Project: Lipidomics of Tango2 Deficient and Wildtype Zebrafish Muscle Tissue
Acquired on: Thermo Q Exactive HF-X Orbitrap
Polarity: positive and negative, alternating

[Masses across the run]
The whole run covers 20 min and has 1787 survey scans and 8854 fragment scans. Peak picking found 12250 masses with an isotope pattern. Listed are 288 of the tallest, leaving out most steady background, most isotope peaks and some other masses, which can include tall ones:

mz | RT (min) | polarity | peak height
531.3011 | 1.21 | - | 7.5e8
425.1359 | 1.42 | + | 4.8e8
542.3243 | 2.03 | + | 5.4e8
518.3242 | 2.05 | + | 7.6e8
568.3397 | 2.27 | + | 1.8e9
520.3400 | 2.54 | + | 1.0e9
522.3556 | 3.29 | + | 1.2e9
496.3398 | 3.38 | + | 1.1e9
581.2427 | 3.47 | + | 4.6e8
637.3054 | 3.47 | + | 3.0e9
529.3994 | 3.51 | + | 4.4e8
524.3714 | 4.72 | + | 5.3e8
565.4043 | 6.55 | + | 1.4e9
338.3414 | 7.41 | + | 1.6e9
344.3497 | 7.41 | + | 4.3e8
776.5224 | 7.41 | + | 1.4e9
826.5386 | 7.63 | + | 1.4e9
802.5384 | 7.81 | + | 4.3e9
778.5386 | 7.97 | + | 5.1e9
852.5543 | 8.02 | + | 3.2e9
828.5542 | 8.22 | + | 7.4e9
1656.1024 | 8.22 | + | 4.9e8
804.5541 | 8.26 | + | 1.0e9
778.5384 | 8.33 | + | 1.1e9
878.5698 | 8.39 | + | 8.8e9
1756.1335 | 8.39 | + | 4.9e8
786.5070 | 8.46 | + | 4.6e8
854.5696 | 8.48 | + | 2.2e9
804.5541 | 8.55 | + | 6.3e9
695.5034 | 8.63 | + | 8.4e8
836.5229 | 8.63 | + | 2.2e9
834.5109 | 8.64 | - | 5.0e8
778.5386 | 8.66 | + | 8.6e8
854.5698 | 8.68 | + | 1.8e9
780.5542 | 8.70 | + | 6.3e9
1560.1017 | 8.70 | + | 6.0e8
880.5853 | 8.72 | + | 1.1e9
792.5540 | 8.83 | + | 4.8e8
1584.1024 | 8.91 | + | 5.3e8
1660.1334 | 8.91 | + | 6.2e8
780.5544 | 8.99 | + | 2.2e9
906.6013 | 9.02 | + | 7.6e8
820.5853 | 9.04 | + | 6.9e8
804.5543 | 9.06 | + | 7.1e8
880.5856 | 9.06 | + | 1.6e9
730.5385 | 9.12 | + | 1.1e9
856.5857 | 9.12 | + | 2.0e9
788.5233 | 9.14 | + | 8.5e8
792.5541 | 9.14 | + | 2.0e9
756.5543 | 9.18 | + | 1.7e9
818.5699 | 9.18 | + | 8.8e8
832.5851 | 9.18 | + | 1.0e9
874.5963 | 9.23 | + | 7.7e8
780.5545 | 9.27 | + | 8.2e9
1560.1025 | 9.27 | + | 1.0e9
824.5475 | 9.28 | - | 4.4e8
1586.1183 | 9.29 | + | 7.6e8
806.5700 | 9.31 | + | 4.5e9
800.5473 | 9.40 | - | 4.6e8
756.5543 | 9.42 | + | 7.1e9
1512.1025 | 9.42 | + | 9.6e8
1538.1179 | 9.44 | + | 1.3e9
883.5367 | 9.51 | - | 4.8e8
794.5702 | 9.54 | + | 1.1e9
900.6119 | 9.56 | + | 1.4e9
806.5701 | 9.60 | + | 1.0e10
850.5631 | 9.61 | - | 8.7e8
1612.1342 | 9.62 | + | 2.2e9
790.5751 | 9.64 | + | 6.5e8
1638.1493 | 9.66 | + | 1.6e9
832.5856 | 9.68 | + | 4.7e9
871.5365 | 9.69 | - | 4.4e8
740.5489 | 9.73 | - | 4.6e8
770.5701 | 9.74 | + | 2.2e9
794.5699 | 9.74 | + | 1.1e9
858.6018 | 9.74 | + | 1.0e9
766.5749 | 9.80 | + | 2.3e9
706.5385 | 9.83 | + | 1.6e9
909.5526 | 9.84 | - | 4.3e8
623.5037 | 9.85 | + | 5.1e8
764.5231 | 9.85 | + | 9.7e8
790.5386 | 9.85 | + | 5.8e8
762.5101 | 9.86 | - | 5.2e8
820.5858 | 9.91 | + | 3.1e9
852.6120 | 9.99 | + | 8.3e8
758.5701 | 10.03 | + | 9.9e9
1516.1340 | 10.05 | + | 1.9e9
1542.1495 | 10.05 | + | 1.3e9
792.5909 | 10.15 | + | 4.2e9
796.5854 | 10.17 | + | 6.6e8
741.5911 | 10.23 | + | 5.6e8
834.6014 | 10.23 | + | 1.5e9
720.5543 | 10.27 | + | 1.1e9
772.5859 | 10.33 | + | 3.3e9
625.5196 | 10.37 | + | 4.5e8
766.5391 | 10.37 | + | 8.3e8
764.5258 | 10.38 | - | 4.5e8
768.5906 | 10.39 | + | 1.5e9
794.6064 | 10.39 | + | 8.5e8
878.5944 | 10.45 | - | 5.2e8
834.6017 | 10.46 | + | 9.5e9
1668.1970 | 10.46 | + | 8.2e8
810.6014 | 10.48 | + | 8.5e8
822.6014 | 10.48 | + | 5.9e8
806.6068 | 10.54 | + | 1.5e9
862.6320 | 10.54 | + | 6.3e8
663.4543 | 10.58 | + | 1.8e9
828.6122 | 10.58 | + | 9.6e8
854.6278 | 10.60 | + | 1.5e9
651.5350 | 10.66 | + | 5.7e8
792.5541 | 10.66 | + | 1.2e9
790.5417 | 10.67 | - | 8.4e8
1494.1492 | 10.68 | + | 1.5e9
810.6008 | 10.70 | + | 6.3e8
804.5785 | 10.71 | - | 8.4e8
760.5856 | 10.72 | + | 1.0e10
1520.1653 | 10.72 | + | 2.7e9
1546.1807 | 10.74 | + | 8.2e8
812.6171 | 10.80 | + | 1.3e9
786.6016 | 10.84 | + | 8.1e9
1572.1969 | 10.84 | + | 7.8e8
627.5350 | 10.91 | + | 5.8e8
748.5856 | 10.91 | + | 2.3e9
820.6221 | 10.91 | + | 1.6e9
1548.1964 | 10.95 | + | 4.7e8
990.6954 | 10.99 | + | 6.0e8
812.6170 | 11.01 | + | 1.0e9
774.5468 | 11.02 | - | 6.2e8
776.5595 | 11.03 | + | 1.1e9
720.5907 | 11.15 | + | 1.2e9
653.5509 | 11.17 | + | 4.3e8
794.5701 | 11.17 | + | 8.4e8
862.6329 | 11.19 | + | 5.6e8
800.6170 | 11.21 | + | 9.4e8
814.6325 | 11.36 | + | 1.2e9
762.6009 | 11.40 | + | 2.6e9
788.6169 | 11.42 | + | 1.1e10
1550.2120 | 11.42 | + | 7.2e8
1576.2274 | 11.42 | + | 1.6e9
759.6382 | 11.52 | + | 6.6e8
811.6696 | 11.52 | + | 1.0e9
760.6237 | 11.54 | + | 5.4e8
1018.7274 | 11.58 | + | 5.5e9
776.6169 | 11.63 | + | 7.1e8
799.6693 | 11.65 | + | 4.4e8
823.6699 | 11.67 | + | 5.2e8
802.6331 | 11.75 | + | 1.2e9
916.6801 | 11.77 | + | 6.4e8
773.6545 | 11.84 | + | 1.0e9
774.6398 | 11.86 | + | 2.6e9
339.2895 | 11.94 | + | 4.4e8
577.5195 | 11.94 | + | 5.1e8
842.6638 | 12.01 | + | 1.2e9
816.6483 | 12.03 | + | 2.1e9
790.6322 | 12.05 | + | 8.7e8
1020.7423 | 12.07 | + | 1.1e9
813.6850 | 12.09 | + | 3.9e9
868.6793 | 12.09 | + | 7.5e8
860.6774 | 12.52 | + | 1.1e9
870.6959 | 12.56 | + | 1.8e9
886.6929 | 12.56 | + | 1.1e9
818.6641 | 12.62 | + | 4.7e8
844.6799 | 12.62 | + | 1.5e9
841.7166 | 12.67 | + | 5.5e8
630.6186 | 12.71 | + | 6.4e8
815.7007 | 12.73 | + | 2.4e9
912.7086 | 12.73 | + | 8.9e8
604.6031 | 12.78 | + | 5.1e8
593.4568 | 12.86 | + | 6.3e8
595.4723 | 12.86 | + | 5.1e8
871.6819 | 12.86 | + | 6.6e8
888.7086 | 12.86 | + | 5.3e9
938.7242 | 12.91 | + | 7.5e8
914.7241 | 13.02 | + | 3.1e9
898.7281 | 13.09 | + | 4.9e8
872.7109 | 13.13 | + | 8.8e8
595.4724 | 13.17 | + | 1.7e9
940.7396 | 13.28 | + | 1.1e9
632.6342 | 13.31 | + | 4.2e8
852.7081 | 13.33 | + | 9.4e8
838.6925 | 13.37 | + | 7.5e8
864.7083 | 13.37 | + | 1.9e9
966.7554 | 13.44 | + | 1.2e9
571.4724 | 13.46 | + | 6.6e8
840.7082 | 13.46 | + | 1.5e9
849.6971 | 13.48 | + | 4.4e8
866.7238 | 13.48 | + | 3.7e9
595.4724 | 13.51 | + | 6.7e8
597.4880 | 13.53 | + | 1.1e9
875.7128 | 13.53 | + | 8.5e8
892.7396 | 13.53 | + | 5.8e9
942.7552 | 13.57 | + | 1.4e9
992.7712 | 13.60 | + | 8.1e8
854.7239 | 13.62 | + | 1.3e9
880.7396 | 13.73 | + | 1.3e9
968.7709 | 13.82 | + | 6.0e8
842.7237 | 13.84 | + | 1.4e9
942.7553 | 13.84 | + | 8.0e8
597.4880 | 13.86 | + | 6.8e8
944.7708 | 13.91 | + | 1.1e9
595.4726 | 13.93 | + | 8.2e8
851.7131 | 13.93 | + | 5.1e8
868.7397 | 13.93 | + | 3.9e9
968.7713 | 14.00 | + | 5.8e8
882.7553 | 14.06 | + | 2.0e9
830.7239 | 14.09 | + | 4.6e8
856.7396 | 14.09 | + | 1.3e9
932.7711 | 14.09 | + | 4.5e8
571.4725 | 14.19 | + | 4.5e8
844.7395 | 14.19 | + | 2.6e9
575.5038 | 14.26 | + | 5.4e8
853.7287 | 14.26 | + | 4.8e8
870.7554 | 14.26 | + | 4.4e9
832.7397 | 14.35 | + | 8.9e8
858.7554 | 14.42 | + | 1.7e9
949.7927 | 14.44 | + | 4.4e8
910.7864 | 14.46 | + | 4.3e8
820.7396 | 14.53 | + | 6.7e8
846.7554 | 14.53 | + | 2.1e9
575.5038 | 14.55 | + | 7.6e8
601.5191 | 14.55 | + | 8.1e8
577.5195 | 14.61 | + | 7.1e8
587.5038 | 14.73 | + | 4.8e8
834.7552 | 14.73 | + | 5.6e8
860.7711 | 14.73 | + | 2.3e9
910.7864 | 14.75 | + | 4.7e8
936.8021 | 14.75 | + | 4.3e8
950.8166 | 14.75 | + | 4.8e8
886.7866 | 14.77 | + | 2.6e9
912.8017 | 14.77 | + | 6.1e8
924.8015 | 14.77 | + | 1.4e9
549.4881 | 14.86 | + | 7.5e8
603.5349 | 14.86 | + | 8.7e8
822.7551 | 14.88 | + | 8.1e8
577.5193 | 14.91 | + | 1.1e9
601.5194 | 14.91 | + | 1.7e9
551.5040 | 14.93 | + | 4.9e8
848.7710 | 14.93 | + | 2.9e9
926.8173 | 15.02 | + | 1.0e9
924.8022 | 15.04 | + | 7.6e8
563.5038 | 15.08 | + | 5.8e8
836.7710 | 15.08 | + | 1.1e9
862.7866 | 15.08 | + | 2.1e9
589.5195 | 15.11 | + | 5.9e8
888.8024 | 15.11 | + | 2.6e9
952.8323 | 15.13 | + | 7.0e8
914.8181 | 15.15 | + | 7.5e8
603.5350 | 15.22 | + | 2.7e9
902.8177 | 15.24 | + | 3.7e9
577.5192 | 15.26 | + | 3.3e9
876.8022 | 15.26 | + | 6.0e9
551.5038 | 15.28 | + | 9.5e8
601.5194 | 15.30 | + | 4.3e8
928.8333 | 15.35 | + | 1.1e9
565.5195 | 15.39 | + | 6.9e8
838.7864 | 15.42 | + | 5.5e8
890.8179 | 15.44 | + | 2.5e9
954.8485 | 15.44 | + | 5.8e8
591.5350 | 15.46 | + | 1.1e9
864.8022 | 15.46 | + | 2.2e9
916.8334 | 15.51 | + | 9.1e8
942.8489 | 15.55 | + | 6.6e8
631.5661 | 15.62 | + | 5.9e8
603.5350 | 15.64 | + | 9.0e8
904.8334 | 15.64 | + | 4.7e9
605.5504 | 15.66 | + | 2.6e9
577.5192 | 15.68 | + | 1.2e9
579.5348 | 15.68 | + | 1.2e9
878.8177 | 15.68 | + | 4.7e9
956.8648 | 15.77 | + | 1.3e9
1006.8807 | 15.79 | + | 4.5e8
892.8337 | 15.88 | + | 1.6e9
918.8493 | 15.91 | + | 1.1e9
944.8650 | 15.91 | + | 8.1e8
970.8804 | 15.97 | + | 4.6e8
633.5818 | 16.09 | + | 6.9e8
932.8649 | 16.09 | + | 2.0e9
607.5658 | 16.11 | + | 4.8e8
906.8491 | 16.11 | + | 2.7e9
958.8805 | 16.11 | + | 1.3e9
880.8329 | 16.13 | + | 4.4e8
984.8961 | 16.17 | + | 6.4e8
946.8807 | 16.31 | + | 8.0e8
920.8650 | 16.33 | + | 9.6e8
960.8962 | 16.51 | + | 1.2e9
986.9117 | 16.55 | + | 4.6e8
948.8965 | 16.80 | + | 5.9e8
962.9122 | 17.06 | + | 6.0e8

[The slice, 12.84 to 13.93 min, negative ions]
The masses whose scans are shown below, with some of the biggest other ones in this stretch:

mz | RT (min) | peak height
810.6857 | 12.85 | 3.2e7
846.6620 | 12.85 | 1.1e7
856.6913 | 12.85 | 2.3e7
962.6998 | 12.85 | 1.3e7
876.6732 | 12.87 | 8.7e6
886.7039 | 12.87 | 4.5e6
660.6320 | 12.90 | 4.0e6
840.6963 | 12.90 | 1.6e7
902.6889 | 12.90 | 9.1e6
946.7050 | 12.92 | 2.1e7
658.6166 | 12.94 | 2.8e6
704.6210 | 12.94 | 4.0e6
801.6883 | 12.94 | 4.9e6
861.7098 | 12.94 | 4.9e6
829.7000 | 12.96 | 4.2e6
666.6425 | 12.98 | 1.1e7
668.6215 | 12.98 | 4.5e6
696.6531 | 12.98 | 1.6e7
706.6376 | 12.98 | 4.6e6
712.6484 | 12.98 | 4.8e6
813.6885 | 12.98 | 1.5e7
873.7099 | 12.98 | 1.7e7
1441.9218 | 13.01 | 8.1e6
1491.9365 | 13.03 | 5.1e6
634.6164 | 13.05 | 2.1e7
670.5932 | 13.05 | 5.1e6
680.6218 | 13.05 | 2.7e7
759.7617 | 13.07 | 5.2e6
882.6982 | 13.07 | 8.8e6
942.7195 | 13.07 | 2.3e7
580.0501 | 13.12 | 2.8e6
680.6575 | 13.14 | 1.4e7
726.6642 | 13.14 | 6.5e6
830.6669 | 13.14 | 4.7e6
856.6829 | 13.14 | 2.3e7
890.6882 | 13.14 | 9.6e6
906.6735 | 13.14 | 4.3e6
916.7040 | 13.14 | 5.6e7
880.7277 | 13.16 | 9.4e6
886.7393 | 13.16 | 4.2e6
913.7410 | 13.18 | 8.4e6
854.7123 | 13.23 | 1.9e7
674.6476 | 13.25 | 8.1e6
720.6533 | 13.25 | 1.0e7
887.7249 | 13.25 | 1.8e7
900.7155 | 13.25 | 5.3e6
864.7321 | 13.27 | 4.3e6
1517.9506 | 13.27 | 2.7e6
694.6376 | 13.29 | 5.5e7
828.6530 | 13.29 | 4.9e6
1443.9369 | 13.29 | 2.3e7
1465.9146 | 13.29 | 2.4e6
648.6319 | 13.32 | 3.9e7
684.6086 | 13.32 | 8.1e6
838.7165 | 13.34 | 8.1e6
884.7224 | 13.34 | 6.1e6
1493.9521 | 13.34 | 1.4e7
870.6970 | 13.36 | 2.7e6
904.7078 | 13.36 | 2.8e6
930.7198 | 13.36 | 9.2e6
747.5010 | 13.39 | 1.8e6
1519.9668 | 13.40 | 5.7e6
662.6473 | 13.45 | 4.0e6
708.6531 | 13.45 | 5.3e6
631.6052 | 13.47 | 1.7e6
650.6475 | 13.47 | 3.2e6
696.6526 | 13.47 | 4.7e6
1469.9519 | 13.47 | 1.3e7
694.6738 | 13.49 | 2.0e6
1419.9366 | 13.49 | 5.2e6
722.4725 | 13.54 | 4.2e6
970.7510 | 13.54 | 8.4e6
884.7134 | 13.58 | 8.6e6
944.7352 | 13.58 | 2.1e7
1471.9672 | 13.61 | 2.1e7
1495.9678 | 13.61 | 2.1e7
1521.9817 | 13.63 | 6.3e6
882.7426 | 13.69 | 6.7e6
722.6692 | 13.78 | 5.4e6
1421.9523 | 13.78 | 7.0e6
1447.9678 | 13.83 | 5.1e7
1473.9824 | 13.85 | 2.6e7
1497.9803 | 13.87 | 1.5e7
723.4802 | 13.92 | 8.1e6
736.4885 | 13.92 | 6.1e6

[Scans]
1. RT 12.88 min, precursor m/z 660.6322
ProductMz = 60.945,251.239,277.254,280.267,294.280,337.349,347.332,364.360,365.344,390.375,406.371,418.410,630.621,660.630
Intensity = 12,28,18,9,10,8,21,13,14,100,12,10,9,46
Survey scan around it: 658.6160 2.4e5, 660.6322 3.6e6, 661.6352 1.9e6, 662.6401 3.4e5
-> The ion is C43H82NO3-. (p = 0.99).
Assigned peaks: m/z 251.239 C17H31O- | m/z 277.254 C19H33O- | m/z 280.267 C18H34NO- | m/z 294.280 C19H36NO- | m/z 337.349 C23H45O- | m/z 347.332 C24H43O- | m/z 364.360 C24H46NO- | m/z 365.344 C24H45O2- | m/z 390.375 C26H48NO- | m/z 406.371 C26H48NO2- | m/z 630.621 C42H80NO2- loss of CH2O | m/z 660.630 precursor

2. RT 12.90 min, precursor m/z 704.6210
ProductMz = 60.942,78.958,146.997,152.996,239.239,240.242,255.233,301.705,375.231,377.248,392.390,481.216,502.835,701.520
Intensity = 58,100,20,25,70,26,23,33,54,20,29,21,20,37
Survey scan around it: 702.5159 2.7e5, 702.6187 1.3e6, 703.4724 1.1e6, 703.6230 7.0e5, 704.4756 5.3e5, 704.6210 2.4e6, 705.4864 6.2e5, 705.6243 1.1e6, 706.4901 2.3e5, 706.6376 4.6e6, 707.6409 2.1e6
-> Tentative composition C44H82NO5-. The call may need more than this one scan. Much of the strong signal is not assigned to this ion.

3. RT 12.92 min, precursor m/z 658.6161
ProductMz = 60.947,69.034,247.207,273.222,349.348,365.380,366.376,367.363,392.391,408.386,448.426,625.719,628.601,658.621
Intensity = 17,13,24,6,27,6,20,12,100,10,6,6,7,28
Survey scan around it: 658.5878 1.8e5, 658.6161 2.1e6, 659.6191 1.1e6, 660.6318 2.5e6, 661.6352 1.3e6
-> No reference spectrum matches. Ranked ion formulas (unconfirmed): C43H80NO3-, score 0.74. Top candidate: [M-H]- of C43H81NO3. Under C43H80NO3-: assigned ions: 408.386 C26H50NO2-, 392.391 C26H50NO-, 366.376 C24H48NO-, 365.380 C25H49O-, 349.348 C24H45O-, 247.207 C17H27O-.

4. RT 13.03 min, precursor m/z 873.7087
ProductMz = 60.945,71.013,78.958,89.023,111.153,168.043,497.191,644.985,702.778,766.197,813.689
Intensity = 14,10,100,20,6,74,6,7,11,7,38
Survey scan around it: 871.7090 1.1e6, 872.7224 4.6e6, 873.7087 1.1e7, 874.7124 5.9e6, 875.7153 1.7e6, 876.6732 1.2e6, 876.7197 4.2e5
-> Lipid: SM 43:1;O2 (C48H97N2O6P, [M+HCOO]-). Only the total of carbons and double bonds is known.
Assigned peaks: m/z 168.043 C8H8O4-• | m/z 813.689 C47H94N2O6P- loss of C2H4O2

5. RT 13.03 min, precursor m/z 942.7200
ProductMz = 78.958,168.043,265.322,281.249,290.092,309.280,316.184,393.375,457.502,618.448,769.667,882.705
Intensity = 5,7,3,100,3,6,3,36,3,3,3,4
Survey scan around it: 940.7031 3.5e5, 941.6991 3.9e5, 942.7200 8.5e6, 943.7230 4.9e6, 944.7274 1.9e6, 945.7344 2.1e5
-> phosphatidylcholine; PC 18:1_26:1; C52H100NO8P; [M+HCOO]-.
Assigned peaks: m/z 168.043 C4H11NO4P- | m/z 281.249 C18H33O2- | m/z 393.375 C26H49O2-

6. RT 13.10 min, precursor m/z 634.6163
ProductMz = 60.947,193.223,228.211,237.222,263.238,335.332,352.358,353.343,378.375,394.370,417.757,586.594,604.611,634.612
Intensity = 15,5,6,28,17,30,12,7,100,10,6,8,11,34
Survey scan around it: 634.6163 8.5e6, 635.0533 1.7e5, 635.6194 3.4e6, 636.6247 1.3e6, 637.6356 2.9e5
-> Likely formula C41H81NO3 ([M-H]-, ion C41H80NO3-). (p = 0.96).
Assigned peaks: m/z 263.238 C18H31O- | m/z 353.343 C23H45O2- | m/z 378.375 C25H48NO- | m/z 394.370 C25H48NO2- | m/z 586.594 C40H76NO- loss of CH4O2 | m/z 634.612 precursor

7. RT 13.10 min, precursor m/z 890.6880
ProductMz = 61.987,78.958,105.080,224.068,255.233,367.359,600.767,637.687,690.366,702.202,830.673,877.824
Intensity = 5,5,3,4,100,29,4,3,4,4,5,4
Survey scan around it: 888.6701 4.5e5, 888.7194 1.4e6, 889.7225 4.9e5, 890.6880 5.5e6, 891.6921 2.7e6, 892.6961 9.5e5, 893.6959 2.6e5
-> Level 3: PC 16:0_24:0 | C48H96NO8P | [M+HCOO]-. Branching and the place of the chain on the backbone are not determined.
Assigned peaks: m/z 255.233 C16H31O2- | m/z 367.359 C24H47O2-

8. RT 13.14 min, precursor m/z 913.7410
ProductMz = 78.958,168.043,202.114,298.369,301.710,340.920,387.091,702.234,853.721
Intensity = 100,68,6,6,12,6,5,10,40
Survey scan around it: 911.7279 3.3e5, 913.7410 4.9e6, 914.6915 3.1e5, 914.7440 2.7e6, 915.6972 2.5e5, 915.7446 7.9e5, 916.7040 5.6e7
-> Fragments are those of a sphingomyelin. Mass fits SM 46:2;O2, C51H101N2O6P, as [M+HCOO]-. Only the total of carbons and double bonds is known.
Assigned peaks: m/z 168.043 C8H8O4-• | m/z 853.721 C50H98N2O6P- loss of C2H4O2

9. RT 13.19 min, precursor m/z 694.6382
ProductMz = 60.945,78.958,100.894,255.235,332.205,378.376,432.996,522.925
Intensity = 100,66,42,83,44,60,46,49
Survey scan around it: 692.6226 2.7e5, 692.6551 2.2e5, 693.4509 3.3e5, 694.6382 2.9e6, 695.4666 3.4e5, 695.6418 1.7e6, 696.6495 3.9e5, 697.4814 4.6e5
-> Tentative composition C43H84NO5-. This scan alone may not settle the call. Much of the strong signal is not assigned to this ion.

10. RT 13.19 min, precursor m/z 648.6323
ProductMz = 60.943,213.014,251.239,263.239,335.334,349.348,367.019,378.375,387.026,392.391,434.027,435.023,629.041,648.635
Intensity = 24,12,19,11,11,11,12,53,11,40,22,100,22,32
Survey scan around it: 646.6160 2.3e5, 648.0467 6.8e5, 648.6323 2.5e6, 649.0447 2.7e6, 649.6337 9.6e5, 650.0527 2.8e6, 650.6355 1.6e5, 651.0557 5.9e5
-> Elutes with scan 9, and the two masses fit one molecule, C42H83NO3, as [M+HCOO]- there and [M-H]- here. So this ion is probably C42H82NO3-.

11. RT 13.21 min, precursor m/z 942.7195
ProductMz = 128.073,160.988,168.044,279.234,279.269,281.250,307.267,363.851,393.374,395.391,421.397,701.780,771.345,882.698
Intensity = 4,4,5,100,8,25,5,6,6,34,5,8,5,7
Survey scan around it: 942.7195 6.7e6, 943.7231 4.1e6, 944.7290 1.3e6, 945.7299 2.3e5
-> Level 3: PC 18:2_26:0 | C52H100NO8P | [M+HCOO]-. Chain lengths come from the fragments; sn-positions and double-bond positions are open.
Assigned peaks: m/z 128.073 C6H10NO2- | m/z 168.044 C4H11NO4P- | m/z 279.234 C18H31O2- | m/z 281.250 C18H33O2- | m/z 307.267 C20H35O2- | m/z 395.391 C26H51O2- | m/z 882.698 C51H97NO8P- loss of C2H4O2

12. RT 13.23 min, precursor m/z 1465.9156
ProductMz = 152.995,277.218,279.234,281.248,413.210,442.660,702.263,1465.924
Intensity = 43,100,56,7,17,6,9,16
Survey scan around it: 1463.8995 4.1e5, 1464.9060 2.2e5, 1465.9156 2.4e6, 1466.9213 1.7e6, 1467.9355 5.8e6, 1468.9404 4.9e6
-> Tentative composition C81H136NaO17P2-. This ion alone may not settle the call. (p = 0.71).
Assigned peaks: m/z 277.218 C18H29O2- | m/z 279.234 C18H31O2- | m/z 281.248 C16H34NaO2- | m/z 413.210 C19H35NaO6P- | m/z 1465.924 precursor

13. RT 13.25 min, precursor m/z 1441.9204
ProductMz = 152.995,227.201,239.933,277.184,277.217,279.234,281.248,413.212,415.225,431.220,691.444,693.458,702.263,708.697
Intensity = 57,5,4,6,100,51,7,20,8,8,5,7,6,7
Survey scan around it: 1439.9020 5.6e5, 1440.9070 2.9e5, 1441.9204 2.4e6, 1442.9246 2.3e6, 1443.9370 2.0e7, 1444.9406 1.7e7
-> Tentative composition C81H135O17P2-. This scan alone may not settle the call.

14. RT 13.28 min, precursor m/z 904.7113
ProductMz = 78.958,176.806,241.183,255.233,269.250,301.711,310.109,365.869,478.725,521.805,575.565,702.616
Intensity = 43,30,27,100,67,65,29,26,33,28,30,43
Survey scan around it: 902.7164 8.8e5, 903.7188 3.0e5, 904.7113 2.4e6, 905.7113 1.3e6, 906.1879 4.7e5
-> Tentative composition C50H98NO12-.

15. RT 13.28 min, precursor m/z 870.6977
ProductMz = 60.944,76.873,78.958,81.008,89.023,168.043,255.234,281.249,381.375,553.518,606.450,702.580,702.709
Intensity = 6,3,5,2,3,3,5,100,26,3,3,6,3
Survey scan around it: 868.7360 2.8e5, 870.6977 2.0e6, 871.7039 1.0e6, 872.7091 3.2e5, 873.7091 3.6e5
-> Likely the lipid PC 42:1 (C50H98NO8P, [M-H]-). (p = 0.77).
Assigned peaks: m/z 255.234 C16H31O2- | m/z 281.249 C18H33O2- | m/z 381.375 C25H49O2-

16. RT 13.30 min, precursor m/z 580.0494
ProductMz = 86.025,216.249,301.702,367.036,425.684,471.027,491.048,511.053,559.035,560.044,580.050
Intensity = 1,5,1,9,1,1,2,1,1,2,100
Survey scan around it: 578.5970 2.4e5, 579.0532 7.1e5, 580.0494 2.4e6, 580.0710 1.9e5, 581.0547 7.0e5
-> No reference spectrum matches. No confident formula. Losses from the precursor: HF to 560.044. By mass alone: 86.025 C3H4NO2-.

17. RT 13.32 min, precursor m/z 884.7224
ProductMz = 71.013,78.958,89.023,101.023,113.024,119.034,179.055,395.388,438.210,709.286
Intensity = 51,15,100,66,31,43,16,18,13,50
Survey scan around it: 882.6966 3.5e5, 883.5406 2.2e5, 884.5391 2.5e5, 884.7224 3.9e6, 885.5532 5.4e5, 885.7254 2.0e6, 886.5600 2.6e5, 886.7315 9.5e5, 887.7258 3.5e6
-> Tentative composition C51H98NO10-.

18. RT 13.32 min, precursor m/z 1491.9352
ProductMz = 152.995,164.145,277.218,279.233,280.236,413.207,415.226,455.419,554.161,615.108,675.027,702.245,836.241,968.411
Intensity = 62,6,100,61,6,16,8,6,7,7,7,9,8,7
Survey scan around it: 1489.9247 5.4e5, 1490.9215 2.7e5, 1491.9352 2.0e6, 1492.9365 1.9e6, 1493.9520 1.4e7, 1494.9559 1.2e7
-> Tentative composition C83H138NaO17P2-. This ion alone may not settle the call.

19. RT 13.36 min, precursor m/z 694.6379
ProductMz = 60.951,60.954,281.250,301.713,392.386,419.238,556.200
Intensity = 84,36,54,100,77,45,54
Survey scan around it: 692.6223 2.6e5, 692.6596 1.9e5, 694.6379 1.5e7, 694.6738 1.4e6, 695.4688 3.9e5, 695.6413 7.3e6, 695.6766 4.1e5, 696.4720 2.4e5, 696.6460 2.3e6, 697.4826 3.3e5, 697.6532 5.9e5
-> Tentative composition C43H84NO5-. This scan alone may not settle the call. Much of the strong signal is not assigned to this ion.

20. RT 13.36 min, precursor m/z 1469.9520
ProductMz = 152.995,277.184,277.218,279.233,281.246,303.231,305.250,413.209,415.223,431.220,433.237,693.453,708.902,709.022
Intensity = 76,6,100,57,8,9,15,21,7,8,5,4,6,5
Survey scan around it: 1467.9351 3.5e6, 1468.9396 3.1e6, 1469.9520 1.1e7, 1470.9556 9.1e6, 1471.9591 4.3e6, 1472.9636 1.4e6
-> Tentative composition C83H139O17P2-. (p = 0.73).
Assigned peaks: m/z 277.218 C18H29O2- | m/z 279.233 C18H31O2- | m/z 305.250 C20H33O2- | m/z 433.237 C21H38O7P-

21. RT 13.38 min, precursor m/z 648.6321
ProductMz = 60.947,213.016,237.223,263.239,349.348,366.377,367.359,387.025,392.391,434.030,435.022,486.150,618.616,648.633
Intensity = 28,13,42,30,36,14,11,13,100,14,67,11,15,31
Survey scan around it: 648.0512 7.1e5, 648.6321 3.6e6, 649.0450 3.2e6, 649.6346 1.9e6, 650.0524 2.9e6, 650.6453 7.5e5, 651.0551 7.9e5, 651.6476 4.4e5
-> Elutes with scan 9, and the two masses fit one molecule, C42H83NO3, as [M+HCOO]- there and [M-H]- here. So this ion is probably C42H82NO3-.
Assigned peaks: m/z 237.223 C16H29O- | m/z 263.239 C18H31O- | m/z 349.348 C24H45O- | m/z 366.377 C24H48NO- | m/z 367.359 C24H47O2- | m/z 392.391 C26H50NO- | m/z 648.633 precursor

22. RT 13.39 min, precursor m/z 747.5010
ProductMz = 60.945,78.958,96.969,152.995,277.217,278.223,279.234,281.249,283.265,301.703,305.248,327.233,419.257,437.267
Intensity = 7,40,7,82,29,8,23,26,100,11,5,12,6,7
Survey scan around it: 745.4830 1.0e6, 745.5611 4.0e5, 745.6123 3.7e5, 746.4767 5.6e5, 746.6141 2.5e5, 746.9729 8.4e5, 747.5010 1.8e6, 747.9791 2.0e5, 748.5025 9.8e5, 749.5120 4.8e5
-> [M-H]- of PA 40:6, C43H73O8P (rule-based lipid annotation). Only the total of carbons and double bonds is known.
Assigned peaks: m/z 279.234 C18H31O2- | m/z 281.249 C18H33O2- | m/z 283.265 C18H35O2- | m/z 327.233 C22H31O2-

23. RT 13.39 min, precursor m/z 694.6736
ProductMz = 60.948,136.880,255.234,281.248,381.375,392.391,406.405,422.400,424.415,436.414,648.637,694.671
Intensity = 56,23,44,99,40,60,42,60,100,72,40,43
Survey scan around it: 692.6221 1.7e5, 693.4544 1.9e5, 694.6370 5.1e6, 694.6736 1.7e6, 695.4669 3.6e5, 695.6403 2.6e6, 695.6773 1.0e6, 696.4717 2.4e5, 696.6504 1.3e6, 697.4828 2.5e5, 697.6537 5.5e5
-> Tentative composition C44H88NO4-. The spectrum may be mixed.

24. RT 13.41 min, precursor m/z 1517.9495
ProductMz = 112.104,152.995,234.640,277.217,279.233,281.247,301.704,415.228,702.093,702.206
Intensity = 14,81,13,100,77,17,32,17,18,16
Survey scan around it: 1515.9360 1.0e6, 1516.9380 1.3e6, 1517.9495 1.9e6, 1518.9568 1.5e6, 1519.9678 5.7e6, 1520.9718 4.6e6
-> Tentative composition C85H140NaO17P2-. This ion alone may not settle the call.

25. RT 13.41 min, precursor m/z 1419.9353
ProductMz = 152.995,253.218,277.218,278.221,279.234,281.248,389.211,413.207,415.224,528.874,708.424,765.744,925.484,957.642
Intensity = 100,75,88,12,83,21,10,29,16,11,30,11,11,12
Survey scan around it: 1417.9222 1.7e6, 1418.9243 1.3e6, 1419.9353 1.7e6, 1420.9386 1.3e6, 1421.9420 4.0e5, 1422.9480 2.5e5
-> Tentative composition C79H137O17P2-. The call may need more than this one scan. (p = 0.60).
Assigned peaks: m/z 253.218 C16H29O2- | m/z 277.218 C18H29O2- | m/z 279.234 C18H31O2- | m/z 389.211 C19H34O6P-

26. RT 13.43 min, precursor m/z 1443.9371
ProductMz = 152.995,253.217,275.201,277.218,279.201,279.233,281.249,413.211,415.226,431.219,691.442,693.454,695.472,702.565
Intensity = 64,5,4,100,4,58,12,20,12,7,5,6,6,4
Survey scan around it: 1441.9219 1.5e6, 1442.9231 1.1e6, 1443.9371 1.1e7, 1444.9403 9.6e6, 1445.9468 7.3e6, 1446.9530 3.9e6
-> Likely formula C81H138O17P2 ([M-H]-, ion C81H137O17P2-). (p = 0.72).
Assigned peaks: m/z 277.218 C18H29O2- | m/z 279.233 C18H31O2- | m/z 281.249 C18H33O2- | m/z 413.211 C21H34O6P-

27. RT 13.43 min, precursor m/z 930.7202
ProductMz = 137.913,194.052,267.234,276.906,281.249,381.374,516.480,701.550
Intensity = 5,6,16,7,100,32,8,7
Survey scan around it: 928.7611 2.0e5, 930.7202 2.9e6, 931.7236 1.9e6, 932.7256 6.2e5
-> Tentative composition C52H101NO10P-. (p = 0.84).
Assigned peaks: m/z 267.234 C17H31O2- | m/z 281.249 C18H33O2- | m/z 516.480 C34H62NO2- | m/z 701.550 C40H78O7P-

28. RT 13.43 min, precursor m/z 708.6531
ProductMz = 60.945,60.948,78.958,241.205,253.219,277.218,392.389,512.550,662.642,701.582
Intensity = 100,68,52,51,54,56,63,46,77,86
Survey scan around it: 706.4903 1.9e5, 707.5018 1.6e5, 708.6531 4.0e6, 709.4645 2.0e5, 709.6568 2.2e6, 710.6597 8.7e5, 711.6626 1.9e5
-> Tentative composition C44H86NO5-.

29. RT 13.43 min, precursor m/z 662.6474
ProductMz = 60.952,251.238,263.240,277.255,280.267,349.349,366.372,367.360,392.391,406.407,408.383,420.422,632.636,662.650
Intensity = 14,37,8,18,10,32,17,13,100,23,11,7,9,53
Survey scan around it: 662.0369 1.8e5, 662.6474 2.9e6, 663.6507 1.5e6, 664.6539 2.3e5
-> The ion is C43H84NO3-. (p = 0.95).
Assigned peaks: m/z 263.240 C18H31O- | m/z 277.255 C19H33O- | m/z 349.349 C24H45O- | m/z 367.360 C24H47O2- | m/z 392.391 C26H50NO- | m/z 406.407 C27H52NO- | m/z 420.422 C28H54NO- | m/z 632.636 C42H82NO2- loss of CH2O | m/z 662.650 precursor

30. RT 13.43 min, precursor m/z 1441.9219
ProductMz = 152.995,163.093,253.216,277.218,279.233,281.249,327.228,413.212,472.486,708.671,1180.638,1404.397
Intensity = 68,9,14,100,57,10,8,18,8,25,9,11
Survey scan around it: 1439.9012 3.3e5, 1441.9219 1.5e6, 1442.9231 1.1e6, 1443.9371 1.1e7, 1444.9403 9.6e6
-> Tentative composition C81H135O17P2-. This scan alone may not settle the call.

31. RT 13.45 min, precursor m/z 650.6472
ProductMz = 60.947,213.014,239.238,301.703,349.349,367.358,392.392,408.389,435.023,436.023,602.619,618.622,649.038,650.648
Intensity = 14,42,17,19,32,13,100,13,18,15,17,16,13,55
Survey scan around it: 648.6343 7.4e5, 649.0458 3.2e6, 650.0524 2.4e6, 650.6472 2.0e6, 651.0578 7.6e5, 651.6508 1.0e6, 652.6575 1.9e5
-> Likely the lipid Cer 42:0;O2 (C42H85NO3, [M-H]-). The spectrum may be mixed.

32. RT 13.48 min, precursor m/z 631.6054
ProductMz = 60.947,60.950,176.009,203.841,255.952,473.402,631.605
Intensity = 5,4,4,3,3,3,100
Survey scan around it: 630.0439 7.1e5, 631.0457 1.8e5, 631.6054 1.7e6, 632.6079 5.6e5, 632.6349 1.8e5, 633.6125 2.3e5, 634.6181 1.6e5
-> Likely inorganic or metal-containing ion. (p = 0.65)

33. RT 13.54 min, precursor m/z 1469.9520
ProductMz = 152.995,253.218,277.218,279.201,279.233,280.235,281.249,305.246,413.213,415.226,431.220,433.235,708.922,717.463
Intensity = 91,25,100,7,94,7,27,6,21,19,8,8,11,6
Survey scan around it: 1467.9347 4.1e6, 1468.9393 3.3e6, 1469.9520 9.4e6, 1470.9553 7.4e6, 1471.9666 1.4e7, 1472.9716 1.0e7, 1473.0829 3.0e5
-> Tentative composition C83H139O17P2-. (p = 0.73).
Assigned peaks: m/z 253.218 C16H29O2- | m/z 277.218 C18H29O2- | m/z 279.233 C18H31O2- | m/z 281.249 C18H33O2- | m/z 413.213 C28H29O3- | m/z 415.226 C21H36O6P-

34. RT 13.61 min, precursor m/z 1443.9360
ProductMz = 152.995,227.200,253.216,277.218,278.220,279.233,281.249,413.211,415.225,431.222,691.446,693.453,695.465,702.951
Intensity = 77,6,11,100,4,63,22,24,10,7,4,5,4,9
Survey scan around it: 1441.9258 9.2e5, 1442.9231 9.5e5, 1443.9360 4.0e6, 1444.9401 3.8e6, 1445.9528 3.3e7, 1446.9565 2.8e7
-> Likely formula C81H138O17P2 ([M-H]-, ion C81H137O17P2-). (p = 0.72).
Assigned peaks: m/z 277.218 C18H29O2- | m/z 279.233 C18H31O2- | m/z 413.211 C21H34O6P- | m/z 431.222 C21H36O7P-

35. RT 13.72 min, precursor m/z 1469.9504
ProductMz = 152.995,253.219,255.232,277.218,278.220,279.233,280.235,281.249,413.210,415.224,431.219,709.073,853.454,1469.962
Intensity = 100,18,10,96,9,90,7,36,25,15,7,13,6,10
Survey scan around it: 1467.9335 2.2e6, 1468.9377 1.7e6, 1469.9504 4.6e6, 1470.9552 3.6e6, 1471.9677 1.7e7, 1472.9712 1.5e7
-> Tentative composition C81H140NaO17P2-. This ion alone may not settle the call. (p = 0.79).
Assigned peaks: m/z 253.219 C16H29O2- | m/z 277.218 C18H29O2- | m/z 279.233 C18H31O2- | m/z 281.249 C16H34NaO2- | m/z 413.210 C19H35NaO6P- | m/z 415.224 C19H37NaO6P- | m/z 431.219 C19H37NaO7P- | m/z 1469.962 precursor

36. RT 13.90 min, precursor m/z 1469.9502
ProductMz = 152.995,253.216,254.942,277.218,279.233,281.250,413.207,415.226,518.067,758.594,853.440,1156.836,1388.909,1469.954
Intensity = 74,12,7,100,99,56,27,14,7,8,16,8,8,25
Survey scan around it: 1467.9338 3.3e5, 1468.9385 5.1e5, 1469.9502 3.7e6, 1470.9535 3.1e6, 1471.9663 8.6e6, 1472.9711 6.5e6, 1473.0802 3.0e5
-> A weak lead: CL 72:8, C81H142O17P2, [M+Na-2H]-. This ion alone may not settle the call. (p = 0.51).
Assigned peaks: m/z 253.216 C14H30NaO2- | m/z 277.218 C18H29O2- | m/z 279.233 C18H31O2- | m/z 281.250 C18H33O2- | m/z 1469.954 precursor

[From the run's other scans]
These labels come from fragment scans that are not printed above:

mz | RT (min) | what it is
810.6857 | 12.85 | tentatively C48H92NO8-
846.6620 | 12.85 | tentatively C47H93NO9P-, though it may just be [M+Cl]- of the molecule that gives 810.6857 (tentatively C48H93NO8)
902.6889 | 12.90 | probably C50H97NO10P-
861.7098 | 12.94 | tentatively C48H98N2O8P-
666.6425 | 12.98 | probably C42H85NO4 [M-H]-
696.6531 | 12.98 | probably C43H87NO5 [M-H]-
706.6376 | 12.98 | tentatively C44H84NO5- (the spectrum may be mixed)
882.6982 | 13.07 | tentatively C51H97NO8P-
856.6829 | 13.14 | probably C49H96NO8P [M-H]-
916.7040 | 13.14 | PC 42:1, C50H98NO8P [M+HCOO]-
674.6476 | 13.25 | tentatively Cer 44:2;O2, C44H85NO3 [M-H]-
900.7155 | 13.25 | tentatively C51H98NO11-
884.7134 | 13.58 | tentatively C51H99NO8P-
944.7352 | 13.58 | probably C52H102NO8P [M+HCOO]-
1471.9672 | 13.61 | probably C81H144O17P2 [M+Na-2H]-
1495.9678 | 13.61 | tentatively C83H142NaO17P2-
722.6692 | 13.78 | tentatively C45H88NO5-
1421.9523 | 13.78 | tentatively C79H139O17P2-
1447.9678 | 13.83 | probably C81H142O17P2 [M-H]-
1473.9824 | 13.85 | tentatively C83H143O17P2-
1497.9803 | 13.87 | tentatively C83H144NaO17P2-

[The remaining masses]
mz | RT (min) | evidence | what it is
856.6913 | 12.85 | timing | probably [M+HCOO]- of the molecule that gives 810.6857 (tentatively C48H93NO8)
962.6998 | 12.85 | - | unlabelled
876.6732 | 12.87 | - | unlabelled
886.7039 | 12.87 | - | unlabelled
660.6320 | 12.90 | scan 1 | C43H82NO3-
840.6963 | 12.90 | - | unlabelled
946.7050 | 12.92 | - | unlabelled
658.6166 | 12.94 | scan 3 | unlabelled
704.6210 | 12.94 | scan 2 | tentatively C44H82NO5- (the spectrum may be mixed)
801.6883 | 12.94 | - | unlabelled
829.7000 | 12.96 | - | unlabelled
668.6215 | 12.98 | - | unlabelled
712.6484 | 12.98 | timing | probably [M+HCOO]- of the molecule that gives 666.6425 (C42H85NO4)
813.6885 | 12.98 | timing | probably an in-source fragment of the molecule that gives 873.7099 (SM 43:1;O2)
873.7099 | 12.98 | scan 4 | SM 43:1;O2, C48H97N2O6P [M+HCOO]-
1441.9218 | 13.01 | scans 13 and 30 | tentatively C81H135O17P2-
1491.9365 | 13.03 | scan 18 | tentatively C83H138NaO17P2-
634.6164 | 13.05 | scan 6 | probably C41H81NO3 [M-H]-
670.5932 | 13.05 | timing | probably [M+Cl]- of the molecule that gives 634.6164 (C41H81NO3)
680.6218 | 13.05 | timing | probably [M+HCOO]- of the molecule that gives 634.6164 (C41H81NO3)
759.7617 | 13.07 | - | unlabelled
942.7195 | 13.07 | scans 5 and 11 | PC 18:1_26:1, C52H100NO8P [M+HCOO]-
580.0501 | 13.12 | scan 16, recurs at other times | unlabelled (perhaps background, or a peak's tail)
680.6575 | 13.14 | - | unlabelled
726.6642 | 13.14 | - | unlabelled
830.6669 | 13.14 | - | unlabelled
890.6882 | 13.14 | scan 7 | PC 16:0_24:0, C48H96NO8P [M+HCOO]-
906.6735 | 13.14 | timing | probably [M+Cl]- of the molecule that gives 916.7040 (PC 42:1)
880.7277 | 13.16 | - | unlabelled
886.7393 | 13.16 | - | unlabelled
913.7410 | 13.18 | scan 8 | SM 46:2;O2, C51H101N2O6P [M+HCOO]-
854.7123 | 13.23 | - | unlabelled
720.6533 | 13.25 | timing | probably [M+HCOO]- of the molecule that gives 674.6476 (tentatively Cer 44:2;O2)
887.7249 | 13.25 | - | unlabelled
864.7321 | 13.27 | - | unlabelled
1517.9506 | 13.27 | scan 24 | tentatively C85H140NaO17P2-
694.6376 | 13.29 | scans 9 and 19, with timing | probably [M+HCOO]- of the molecule that gives 648.6319 (C42H83NO3)
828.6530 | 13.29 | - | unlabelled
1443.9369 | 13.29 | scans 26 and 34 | probably C81H138O17P2 [M-H]-
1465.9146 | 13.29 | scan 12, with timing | probably [M+Na-2H]- of the molecule that gives 1443.9369 (C81H138O17P2)
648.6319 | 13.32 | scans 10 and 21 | probably C42H83NO3 [M-H]-
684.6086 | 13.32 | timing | probably [M+Cl]- of the molecule that gives 648.6319 (C42H83NO3)
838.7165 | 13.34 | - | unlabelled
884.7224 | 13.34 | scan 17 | tentatively C51H98NO10-
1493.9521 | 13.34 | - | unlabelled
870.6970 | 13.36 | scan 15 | likely PC 42:1, C50H98NO8P [M-H]-
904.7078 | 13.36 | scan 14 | tentatively C50H98NO12-
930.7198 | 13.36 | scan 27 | tentatively C52H101NO10P-
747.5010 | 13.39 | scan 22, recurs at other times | PA 40:6, C43H73O8P [M-H]- (perhaps background, or a peak's tail)
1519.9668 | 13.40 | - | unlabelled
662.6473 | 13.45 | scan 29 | C43H84NO3-
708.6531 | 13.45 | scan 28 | tentatively C44H86NO5-
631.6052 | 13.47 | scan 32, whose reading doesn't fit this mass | unlabelled
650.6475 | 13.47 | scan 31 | likely Cer 42:0;O2, C42H85NO3 [M-H]- (the spectrum may be mixed)
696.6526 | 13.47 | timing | probably [M+HCOO]- of the molecule that gives 650.6475 (likely Cer 42:0;O2)
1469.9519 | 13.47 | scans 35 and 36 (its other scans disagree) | tentatively CL 72:8, C81H142O17P2 [M+Na-2H]-
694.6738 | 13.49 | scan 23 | tentatively C44H88NO4- (the spectrum may be mixed)
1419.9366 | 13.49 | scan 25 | tentatively C79H137O17P2-
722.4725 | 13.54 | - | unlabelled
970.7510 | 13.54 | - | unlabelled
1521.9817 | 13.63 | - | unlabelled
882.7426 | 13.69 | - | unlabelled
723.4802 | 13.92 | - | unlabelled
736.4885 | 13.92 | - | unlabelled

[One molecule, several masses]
- At 12.85 min, 2 masses probably come from one molecule, C48H93NO8: 810.6857 [M-H]- and 856.6913 [M+HCOO]-.
- At 12.98 min, 2 masses probably come from one molecule, SM 43:1;O2 (C48H97N2O6P): 873.7099 [M+HCOO]- and 813.6885 fragment.
- At 12.98 min, 2 masses probably come from one molecule, C42H85NO4: 666.6425 [M-H]- and 712.6484 [M+HCOO]-.
- At 13.05 min, 3 masses probably come from one molecule, C41H81NO3: 634.6164 [M-H]-, 680.6218 [M+HCOO]- and 670.5932 [M+Cl]-.
- At 13.14 min, 2 masses probably come from one molecule, PC 42:1 (C50H98NO8P): 916.7040 [M+HCOO]- and 906.6735 [M+Cl]-.
- At 13.25 min, 2 masses probably come from one molecule, tentatively Cer 44:2;O2 (C44H85NO3): 674.6476 [M-H]- and 720.6533 [M+HCOO]-.
- At 13.29 min, 2 masses probably come from one molecule, C81H138O17P2: 1443.9369 [M-H]- and 1465.9146 [M+Na-2H]-.
- At 13.32 min, 3 masses probably come from one molecule, C42H83NO3: 648.6319 [M-H]-, 694.6376 [M+HCOO]- and 684.6086 [M+Cl]-.
- At 13.47 min, 2 masses probably come from one molecule, likely Cer 42:0;O2 (C42H85NO3): 650.6475 [M-H]- and 696.6526 [M+HCOO]-.